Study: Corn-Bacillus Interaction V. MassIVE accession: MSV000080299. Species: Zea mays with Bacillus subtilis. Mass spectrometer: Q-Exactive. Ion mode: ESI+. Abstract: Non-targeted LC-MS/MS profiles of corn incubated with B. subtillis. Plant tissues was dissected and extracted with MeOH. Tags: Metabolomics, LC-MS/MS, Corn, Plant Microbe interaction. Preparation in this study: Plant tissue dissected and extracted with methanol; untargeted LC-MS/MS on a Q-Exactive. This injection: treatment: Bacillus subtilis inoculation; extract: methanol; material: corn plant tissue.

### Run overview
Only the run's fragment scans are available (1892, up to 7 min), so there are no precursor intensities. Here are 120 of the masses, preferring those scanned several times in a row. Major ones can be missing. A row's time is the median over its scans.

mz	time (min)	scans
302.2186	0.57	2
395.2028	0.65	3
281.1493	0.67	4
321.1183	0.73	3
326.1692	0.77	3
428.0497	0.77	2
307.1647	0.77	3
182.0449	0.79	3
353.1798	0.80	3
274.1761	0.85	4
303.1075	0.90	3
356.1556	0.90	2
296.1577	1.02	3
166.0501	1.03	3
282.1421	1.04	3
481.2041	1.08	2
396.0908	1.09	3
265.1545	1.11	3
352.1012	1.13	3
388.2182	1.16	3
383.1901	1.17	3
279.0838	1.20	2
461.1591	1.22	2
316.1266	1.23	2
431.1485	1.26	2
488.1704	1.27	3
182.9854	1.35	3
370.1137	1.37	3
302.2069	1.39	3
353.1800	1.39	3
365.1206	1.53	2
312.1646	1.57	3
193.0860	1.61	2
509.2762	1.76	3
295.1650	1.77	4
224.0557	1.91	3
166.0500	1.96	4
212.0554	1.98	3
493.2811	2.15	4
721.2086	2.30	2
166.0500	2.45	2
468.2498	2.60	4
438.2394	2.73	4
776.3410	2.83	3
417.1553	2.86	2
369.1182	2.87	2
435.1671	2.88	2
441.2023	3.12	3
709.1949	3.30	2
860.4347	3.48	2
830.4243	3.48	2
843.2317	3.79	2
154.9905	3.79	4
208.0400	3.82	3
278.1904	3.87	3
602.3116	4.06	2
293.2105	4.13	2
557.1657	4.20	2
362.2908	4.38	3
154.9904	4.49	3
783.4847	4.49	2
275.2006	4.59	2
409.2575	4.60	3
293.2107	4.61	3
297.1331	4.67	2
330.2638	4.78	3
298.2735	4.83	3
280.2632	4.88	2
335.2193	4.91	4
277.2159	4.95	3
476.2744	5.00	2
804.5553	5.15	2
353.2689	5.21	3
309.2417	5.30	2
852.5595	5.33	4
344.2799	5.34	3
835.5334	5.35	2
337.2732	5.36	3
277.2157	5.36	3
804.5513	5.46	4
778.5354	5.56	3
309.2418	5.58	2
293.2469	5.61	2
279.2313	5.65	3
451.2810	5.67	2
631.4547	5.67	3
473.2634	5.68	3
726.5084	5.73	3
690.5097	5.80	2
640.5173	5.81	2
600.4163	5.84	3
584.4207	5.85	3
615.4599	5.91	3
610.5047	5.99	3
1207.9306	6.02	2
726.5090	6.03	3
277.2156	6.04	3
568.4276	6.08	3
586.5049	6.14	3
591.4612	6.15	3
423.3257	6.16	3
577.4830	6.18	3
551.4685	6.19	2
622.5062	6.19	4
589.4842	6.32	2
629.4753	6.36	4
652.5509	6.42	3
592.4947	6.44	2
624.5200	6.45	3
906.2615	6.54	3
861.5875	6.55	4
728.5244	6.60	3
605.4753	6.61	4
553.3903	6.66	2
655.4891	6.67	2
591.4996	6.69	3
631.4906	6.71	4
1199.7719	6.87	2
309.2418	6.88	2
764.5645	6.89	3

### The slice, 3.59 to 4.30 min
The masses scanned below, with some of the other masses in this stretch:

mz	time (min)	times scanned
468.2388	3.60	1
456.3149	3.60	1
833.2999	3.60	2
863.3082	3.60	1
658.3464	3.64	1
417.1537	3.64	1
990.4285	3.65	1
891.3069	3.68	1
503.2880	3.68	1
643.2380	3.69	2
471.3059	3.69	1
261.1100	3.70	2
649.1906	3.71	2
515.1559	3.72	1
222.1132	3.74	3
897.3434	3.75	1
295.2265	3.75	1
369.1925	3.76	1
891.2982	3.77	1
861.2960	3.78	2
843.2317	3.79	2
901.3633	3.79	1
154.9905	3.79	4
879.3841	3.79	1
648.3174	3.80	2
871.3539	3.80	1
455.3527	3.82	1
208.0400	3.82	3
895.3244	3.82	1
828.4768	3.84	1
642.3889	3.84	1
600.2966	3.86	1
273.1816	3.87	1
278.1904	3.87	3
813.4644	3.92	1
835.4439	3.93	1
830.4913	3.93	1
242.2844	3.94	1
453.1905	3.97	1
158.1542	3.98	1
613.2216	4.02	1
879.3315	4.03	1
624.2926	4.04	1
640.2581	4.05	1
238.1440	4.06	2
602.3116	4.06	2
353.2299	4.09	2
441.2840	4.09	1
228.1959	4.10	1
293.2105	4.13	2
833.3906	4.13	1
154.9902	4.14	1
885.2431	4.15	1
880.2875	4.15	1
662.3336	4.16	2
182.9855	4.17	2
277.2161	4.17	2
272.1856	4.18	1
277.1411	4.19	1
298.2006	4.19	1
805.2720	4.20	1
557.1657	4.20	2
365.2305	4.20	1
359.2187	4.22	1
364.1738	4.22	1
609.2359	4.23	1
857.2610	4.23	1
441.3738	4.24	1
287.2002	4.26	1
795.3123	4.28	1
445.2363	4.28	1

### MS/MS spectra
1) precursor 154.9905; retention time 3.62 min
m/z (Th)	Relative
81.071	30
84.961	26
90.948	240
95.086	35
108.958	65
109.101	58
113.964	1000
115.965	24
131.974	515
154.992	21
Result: Probably not a sample metabolite as such: iron adduct ion, FeC4H7N2O+. Confidence 0.92.

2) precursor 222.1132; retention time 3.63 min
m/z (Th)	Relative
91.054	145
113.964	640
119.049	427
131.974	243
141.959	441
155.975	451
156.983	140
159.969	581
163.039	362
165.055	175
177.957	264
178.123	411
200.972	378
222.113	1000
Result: Tentative composition C12H16NO3+. A better scan would help confirm this. Some main peaks are unassigned, so the spectrum may be mixed.

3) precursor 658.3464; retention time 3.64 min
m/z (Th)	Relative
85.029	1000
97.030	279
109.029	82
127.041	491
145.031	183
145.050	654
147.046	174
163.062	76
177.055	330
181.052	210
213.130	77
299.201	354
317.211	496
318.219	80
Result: The ion is C32H52NO13+. Confidence 0.94.
Fragment ions: 85.029: C4H5O2+; 109.029: C6H5O2+; 145.050: C6H9O4+; 177.055: C10H9O3+; 181.052: C12H7NO+•; 299.201: C20H27O2+; 317.211: C20H29O3+

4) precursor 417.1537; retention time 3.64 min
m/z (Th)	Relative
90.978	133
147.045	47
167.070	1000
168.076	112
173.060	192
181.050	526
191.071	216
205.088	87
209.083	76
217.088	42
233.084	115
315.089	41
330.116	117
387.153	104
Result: The ion is C22H25O8+. A better scan would help confirm this. Confidence 0.93.
Chance of each structure: Ciwujiatone, COc1cc(C(=O)C2COC(c3cc(OC)c(O)c(OC)c3)C2CO)cc(OC)c1O as [M+H-H2O]+ 0.19; COc1cc(C2OCC3C(c4cc(OC)c5c(c4)OCO5)OCC23)cc(OC)c1O as [M+H]+ 0.11; COc1cc(C2OCC3C(c4cc(OC)c(O)c(OC)c4)OCC23)cc(C=O)c1O as [M+H]+ 0.05; something else 0.65
Fragment ions: 167.070: C9H11O3+; 173.060: C11H9O2+; 181.050: C9H9O4+; 191.071: C11H11O3+

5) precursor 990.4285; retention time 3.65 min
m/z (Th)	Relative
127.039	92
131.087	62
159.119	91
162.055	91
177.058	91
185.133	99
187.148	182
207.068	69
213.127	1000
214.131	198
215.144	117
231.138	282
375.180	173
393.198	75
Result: Formula: undetermined. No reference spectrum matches.

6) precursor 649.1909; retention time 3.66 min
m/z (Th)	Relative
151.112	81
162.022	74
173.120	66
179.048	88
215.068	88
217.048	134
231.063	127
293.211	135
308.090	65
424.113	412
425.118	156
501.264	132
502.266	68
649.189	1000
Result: Likely formula C32H34O13 ([M+Na]+, ion C32H34NaO13+). Confidence 0.80.
Fragment ions: 151.112: C10H15O+; 179.048: C13H7O+; 215.068: C11H12NaO3+; 217.048: C10H10NaO4+; 231.063: C11H12NaO4+; 308.090: C15H16O7+•; 649.189: C32H34NaO13+ (precursor)

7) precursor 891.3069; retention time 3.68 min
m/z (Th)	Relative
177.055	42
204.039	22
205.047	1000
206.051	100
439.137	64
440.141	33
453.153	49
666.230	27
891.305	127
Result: Likely formula C44H52O18 ([M+Na]+, ion C44H52NaO18+). Confidence 0.80.
Chance of each structure for C44H52O18 [M+Na]+: COc1cc(C(=O)C(CO)Oc2c(OC)cc(C3OCC4C(c5cc(OC)c(OC(CO)C(O)c6cc(OC)c(O)c(OC)c6)c(OC)c5)OCC34)cc2OC)cc(OC)c1O (in silico) 0.14; COc1cc(C(=O)C(CO)Oc2c(OC)cc(C(O)C(CO)Oc3c(OC)cc(C4OCC5C(c6cc(OC)c(O)c(OC)c6)OCC45)cc3OC)cc2OC)cc(OC)c1O (in silico) 0.04; something else 0.82
Fragment ions: 177.055: C10H9O3+; 205.047: C9H10NaO4+; 891.305: C44H52NaO18+ (precursor)

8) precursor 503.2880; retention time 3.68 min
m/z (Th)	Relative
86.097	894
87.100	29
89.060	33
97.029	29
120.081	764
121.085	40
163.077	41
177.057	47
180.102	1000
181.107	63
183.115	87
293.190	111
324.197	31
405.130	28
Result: Fragments with one fitting formula: 120.081 C8H10N+, 86.097 C5H12N+. Formula: undetermined. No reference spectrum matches.

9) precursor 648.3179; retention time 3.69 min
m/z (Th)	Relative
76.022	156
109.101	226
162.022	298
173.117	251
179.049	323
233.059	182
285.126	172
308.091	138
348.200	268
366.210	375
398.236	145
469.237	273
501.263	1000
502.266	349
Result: Fragments with one fitting formula: 109.101 C8H13+. Formula: undetermined. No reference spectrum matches.

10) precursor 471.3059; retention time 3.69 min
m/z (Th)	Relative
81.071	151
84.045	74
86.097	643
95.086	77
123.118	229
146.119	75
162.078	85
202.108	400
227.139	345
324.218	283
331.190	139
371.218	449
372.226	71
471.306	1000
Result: Tentative composition C24H43N2O7+. A better scan would help confirm this. Confidence 0.81.
Fragment ions: 81.071: C6H9+; 84.045: C4H6NO+; 86.097: C5H12N+; 95.086: C7H11+; 162.078: C9H10N2O+•; 202.108: C9H16NO4+; 227.139: C11H19N2O3+; 324.218: C18H30NO4+; 371.218: C18H31N2O6+; 372.226: C18H32N2O6+•; 471.306: C24H43N2O7+ (precursor)

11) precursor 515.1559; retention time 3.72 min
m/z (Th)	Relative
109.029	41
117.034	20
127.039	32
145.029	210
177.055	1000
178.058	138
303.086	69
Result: Likely formula C26H26O11 ([M+H]+, ion C26H27O11+). Confidence 0.71. Class: Cinnamic acids and derivatives.
Chance of each structure for C26H28O12 [M+H-H2O]+: COc1cc(C=CC(=O)OC2C(O)C(O)C(O)C(OC(=O)C=Cc3ccc(O)c(OC)c3)C2O)ccc1O 0.09; COc1cc(C=CC(=O)OC2C(O)C(O)C(OC(=O)C=Cc3ccc(O)c(OC)c3)C(O)C2O)ccc1O 0.06; something else 0.85
Fragment ions: 109.029: C6H5O2+; 145.029: C9H5O2+; 177.055: C10H9O3+; 303.086: C16H15O6+

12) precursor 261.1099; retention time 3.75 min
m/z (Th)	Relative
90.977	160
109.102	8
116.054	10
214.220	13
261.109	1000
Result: Tentative composition C13H18NaO4+. Another ion of the same compound would help confirm this.

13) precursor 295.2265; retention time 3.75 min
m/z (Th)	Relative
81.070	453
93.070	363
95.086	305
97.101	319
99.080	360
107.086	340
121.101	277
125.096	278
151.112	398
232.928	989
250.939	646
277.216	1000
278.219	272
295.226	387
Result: Tentative composition C18H31O3+. Confidence 0.56.
Fragment ions: 81.070: C6H9+; 93.070: C7H9+; 95.086: C7H11+; 97.101: C7H13+; 99.080: C6H11O+; 107.086: C8H11+; 121.101: C9H13+; 125.096: C8H13O+; 151.112: C10H15O+; 277.216: C18H29O2+ loss of H2O; 295.226: C18H31O3+ (precursor)

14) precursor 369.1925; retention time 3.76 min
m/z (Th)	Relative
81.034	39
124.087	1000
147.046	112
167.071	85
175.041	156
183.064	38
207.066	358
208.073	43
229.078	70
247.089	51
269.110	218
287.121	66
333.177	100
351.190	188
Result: Ranked ion formulas (unconfirmed): C20H25N4O3+ 0.18. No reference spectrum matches.

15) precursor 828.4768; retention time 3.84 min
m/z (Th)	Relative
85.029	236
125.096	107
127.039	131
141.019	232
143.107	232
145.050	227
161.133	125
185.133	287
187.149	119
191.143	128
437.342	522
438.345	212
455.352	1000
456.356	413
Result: The ion is C42H70NO15+. Confidence 0.93.
Fragment ions: 85.029: C4H5O2+; 125.096: C8H13O+; 127.039: C6H7O3+; 141.019: C6H5O4+; 143.107: C8H15O2+; 145.050: C6H9O4+; 161.133: C12H17+; 185.133: C14H17+; 187.149: C14H19+; 191.143: C13H19O+; 437.342: C30H45O2+; 455.352: C30H47O3+

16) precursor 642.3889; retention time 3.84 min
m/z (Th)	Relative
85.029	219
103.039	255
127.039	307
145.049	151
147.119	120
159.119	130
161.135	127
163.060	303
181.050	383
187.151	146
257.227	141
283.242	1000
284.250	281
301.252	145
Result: Likely formula C33H52O11 ([M+NH4]+, ion C33H56NO11+). Confidence 0.95.
Fragment ions: 85.029: C4H5O2+; 103.039: C4H7O3+; 127.039: C6H7O3+; 145.049: C6H9O4+; 163.060: C6H11O5+; 181.050: C9H9O4+; 257.227: C19H29+; 283.242: C21H31+; 284.250: C21H32+•; 301.252: C21H33O+

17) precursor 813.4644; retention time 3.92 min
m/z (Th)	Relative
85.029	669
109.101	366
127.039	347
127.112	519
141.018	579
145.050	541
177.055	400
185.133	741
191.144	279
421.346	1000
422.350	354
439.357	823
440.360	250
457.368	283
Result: Likely formula C42H68O15 ([M+H]+, ion C42H69O15+). Confidence 0.91.
Fragment ions: 85.029: C4H5O2+; 109.101: C8H13+; 127.039: C6H7O3+; 127.112: C8H15O+; 141.018: C6H5O4+; 145.050: C6H9O4+; 177.055: C10H9O3+; 185.133: C14H17+; 191.144: C13H19O+; 421.346: C30H45O+; 439.357: C30H47O2+; 457.368: C30H49O3+

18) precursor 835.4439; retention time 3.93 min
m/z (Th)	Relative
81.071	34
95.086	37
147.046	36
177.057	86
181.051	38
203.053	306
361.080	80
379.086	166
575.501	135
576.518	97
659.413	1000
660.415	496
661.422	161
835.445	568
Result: Appears at about the same time as scan 17, and together they fit one molecule, C42H68O15, as [M+H]+ there and [M+Na]+ here. Tentatively CC1(C)CC(O)C2(COC3OC(CO)C(O)C(O)C3O)C(O)CC3(C)C(=CCC4C5(C)CCC(OC6OC(C(=O)O)C(O)C(O)C6O)C(C)(C)C5CCC43C)C2C1 or a related isomer (C42H68O15, [M+Na]+). Confidence 0.50.
Fragment ions: 203.053: C6H12NaO6+; 659.413: C36H60NaO9+; 835.445: C42H68NaO15+ (precursor)

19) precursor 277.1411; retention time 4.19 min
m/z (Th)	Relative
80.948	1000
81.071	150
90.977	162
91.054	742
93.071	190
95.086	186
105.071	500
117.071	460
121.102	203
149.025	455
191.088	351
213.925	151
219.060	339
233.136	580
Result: Fragments with one fitting formula: 95.086 C7H11+, 93.071 C7H9+, 91.054 C7H7+, 81.071 C6H9+. Formula: undetermined. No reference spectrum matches.

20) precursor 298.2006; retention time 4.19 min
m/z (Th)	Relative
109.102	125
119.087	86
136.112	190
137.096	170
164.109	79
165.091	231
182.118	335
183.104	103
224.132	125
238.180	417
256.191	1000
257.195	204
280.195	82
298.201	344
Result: Tentative composition C16H28NO4+. Confidence 0.81.
Fragment ions: 136.112: C9H14N+; 137.096: C9H13O+; 165.091: C10H13O2+; 182.118: C10H16NO2+; 183.104: C13H13N+•; 238.180: C14H24NO2+ loss of C2H4O2; 256.191: C14H26NO3+ loss of C2H2O; 298.201: C16H28NO4+ (precursor)

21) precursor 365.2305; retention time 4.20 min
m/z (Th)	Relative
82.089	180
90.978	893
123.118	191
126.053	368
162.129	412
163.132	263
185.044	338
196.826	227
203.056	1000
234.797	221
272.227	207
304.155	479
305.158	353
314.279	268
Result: Fragments with one fitting formula: 163.132 C8H19O3+, 123.118 C9H15+. Formula: undetermined. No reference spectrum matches.

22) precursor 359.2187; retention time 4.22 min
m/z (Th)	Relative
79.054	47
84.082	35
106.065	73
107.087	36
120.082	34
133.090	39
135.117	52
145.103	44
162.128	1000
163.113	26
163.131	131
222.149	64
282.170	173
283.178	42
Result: The ion is C20H32NaO4+. Another ion of the same compound would help confirm this. Some main peaks are unassigned, so the spectrum may be mixed.

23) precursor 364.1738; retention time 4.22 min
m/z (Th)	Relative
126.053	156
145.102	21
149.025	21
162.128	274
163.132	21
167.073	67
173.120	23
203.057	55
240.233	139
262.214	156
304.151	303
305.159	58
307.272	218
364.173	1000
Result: Tentative composition C17H27NNaO6+. A better scan would help confirm this. Confidence 0.68.
Fragment ions: 126.053: C4H9NNaO2+; 162.128: C11H16N+; 167.073: C12H9N+•; 203.057: C9H10NNaO3+•; 304.151: C15H23NNaO4+ loss of C2H4O2; 305.159: C15H24NNaO4+•; 364.173: C17H27NNaO6+ (precursor)

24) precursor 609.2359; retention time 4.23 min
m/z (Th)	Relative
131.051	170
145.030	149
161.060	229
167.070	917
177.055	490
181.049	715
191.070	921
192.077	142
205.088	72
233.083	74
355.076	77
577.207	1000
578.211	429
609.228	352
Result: Tentative composition C33H37O11+. Confidence 0.51.
Fragment ions: 161.060: C10H9O2+; 167.070: C9H11O3+; 177.055: C10H9O3+; 181.049: C9H9O4+; 191.070: C11H11O3+; 192.077: C11H12O3+•; 577.207: C32H33O10+ loss of CH4O; 609.228: C33H37O11+ (precursor)

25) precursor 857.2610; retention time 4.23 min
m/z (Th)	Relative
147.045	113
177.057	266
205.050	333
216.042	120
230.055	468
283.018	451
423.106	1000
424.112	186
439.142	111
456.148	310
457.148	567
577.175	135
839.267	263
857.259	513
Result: Likely formula C43H46O17 ([M+Na]+, ion C43H46NaO17+). Another ion of the same compound would help confirm this. Confidence 0.75.
Fragment ions: 205.050: C11H9O4+; 216.042: C12H8O4+•; 230.055: C11H11NaO4+•; 439.142: C15H28NaO13+; 857.259: C43H46NaO17+ (precursor)

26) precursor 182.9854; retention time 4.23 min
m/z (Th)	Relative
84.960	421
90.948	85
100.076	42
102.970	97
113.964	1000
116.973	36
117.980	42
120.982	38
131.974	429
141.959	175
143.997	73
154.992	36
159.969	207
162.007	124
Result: Likely inorganic or metal-containing ion. Confidence 0.80.

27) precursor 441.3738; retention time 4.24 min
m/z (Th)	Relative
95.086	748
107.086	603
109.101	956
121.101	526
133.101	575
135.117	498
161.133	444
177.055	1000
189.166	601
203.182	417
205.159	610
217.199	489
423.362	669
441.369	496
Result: The ion is C30H49O2+.

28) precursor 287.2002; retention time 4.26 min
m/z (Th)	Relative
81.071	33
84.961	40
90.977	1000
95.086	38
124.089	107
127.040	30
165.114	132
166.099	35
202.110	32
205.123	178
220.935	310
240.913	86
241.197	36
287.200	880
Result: The ion is C19H27O2+. A better scan would help confirm this. Some main peaks are unassigned, so the spectrum may be mixed.

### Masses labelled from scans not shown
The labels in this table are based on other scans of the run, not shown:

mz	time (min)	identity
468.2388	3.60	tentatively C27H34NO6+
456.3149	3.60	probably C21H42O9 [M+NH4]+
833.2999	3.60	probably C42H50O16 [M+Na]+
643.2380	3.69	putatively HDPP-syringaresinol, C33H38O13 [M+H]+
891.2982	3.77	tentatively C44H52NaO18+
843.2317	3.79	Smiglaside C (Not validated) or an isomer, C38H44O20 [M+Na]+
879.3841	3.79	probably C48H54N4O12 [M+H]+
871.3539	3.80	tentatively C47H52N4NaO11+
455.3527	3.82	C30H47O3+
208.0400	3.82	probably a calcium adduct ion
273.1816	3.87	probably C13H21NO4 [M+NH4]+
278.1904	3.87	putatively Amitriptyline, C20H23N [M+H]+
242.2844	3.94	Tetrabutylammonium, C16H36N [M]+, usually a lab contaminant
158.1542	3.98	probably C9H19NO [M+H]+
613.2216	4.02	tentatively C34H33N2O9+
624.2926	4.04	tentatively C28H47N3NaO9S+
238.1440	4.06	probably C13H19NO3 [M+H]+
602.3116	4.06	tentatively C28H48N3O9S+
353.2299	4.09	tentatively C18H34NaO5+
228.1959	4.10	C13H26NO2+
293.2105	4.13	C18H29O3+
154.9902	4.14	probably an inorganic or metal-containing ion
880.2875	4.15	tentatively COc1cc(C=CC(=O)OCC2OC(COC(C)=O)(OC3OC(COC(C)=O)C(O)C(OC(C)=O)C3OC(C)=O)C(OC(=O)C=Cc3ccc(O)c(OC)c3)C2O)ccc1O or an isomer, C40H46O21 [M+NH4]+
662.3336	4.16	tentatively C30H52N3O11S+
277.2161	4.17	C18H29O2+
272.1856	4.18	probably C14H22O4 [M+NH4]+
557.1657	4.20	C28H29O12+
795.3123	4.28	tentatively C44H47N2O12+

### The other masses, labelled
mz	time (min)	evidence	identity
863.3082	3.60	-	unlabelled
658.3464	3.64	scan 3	C32H52NO13+
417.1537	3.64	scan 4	probably C22H25O8+
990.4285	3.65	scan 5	unlabelled
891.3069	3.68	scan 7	probably C44H52O18 [M+Na]+
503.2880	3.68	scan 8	unlabelled
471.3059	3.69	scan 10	tentatively C24H43N2O7+
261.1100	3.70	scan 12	tentatively C13H18NaO4+
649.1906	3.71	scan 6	probably C32H34O13 [M+Na]+
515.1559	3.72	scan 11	probably C26H26O11 [M+H]+
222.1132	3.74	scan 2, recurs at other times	tentatively C12H16NO3+ (the spectrum may be mixed) (perhaps background, or a peak's tail)
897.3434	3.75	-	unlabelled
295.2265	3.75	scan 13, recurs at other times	tentatively C18H31O3+ (perhaps background, or a peak's tail)
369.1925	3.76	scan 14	unlabelled
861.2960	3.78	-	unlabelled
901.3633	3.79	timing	probably [M+Na]+ of the molecule that gives 879.3841 (C48H54N4O12)
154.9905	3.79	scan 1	probably an iron adduct ion
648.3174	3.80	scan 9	unlabelled
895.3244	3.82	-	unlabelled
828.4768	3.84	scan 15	C42H70NO15+
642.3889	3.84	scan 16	probably C33H52O11 [M+NH4]+
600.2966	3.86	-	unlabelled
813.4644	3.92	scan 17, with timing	probably [M+H]+ of the molecule that gives 835.4439 (C42H68O15)
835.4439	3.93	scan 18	tentatively CC1(C)CC(O)C2(COC3OC(CO)C(O)C(O)C3O)C(O)CC3(C)C(=CCC4C5(C)CCC(OC6OC(C(=O)O)C(O)C(O)C6O)C(C)(C)C5CCC43C)C2C1 or an isomer, C42H68O15 [M+Na]+
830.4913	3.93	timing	probably [M+NH4]+ of the molecule that gives 835.4439 (C42H68O15)
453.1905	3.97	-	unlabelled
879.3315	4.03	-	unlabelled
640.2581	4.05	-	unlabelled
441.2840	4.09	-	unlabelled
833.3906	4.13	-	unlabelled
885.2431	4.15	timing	probably [M+Na]+ of the molecule that gives 880.2875 (C40H46O21)
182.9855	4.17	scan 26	probably an inorganic or metal-containing ion
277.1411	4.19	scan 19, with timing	probably [M+Na]+ of the molecule that gives 272.1856 (C14H22O4)
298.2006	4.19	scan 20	tentatively C16H28NO4+
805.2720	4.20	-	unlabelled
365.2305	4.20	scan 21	unlabelled
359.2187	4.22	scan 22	probably C20H32NaO4+ (the spectrum may be mixed)
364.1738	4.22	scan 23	tentatively C17H27NNaO6+
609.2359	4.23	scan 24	tentatively C33H37O11+
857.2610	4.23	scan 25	probably C43H46O17 [M+Na]+
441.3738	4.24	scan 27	probably C30H49O2+
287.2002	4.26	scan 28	probably C19H27O2+ (the spectrum may be mixed)
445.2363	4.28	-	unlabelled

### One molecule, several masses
- At 3.79 min, 2 masses probably come from one molecule, C48H54N4O12: 879.3841 [M+H]+ and 901.3633 [M+Na]+.
- At 3.93 min, 3 masses probably come from one molecule, tentatively CC1(C)CC(O)C2(COC3OC(CO)C(O)C(O)C3O)C(O)CC3(C)C(=CCC4C5(C)CCC(OC6OC(C(=O)O)C(O)C(O)C6O)C(C)(C)C5CCC43C)C2C1 or an isomer (C42H68O15): 835.4439 [M+Na]+, 813.4644 [M+H]+ and 830.4913 [M+NH4]+.
- At 4.15 min, 2 masses probably come from one molecule, tentatively COc1cc(C=CC(=O)OCC2OC(COC(C)=O)(OC3OC(COC(C)=O)C(O)C(OC(C)=O)C3OC(C)=O)C(OC(=O)C=Cc3ccc(O)c(OC)c3)C2O)ccc1O or an isomer (C40H46O21): 880.2875 [M+NH4]+ and 885.2431 [M+Na]+.
- At 4.18 min, 2 masses probably come from one molecule, C14H22O4: 272.1856 [M+NH4]+ and 277.1411 [M+Na]+.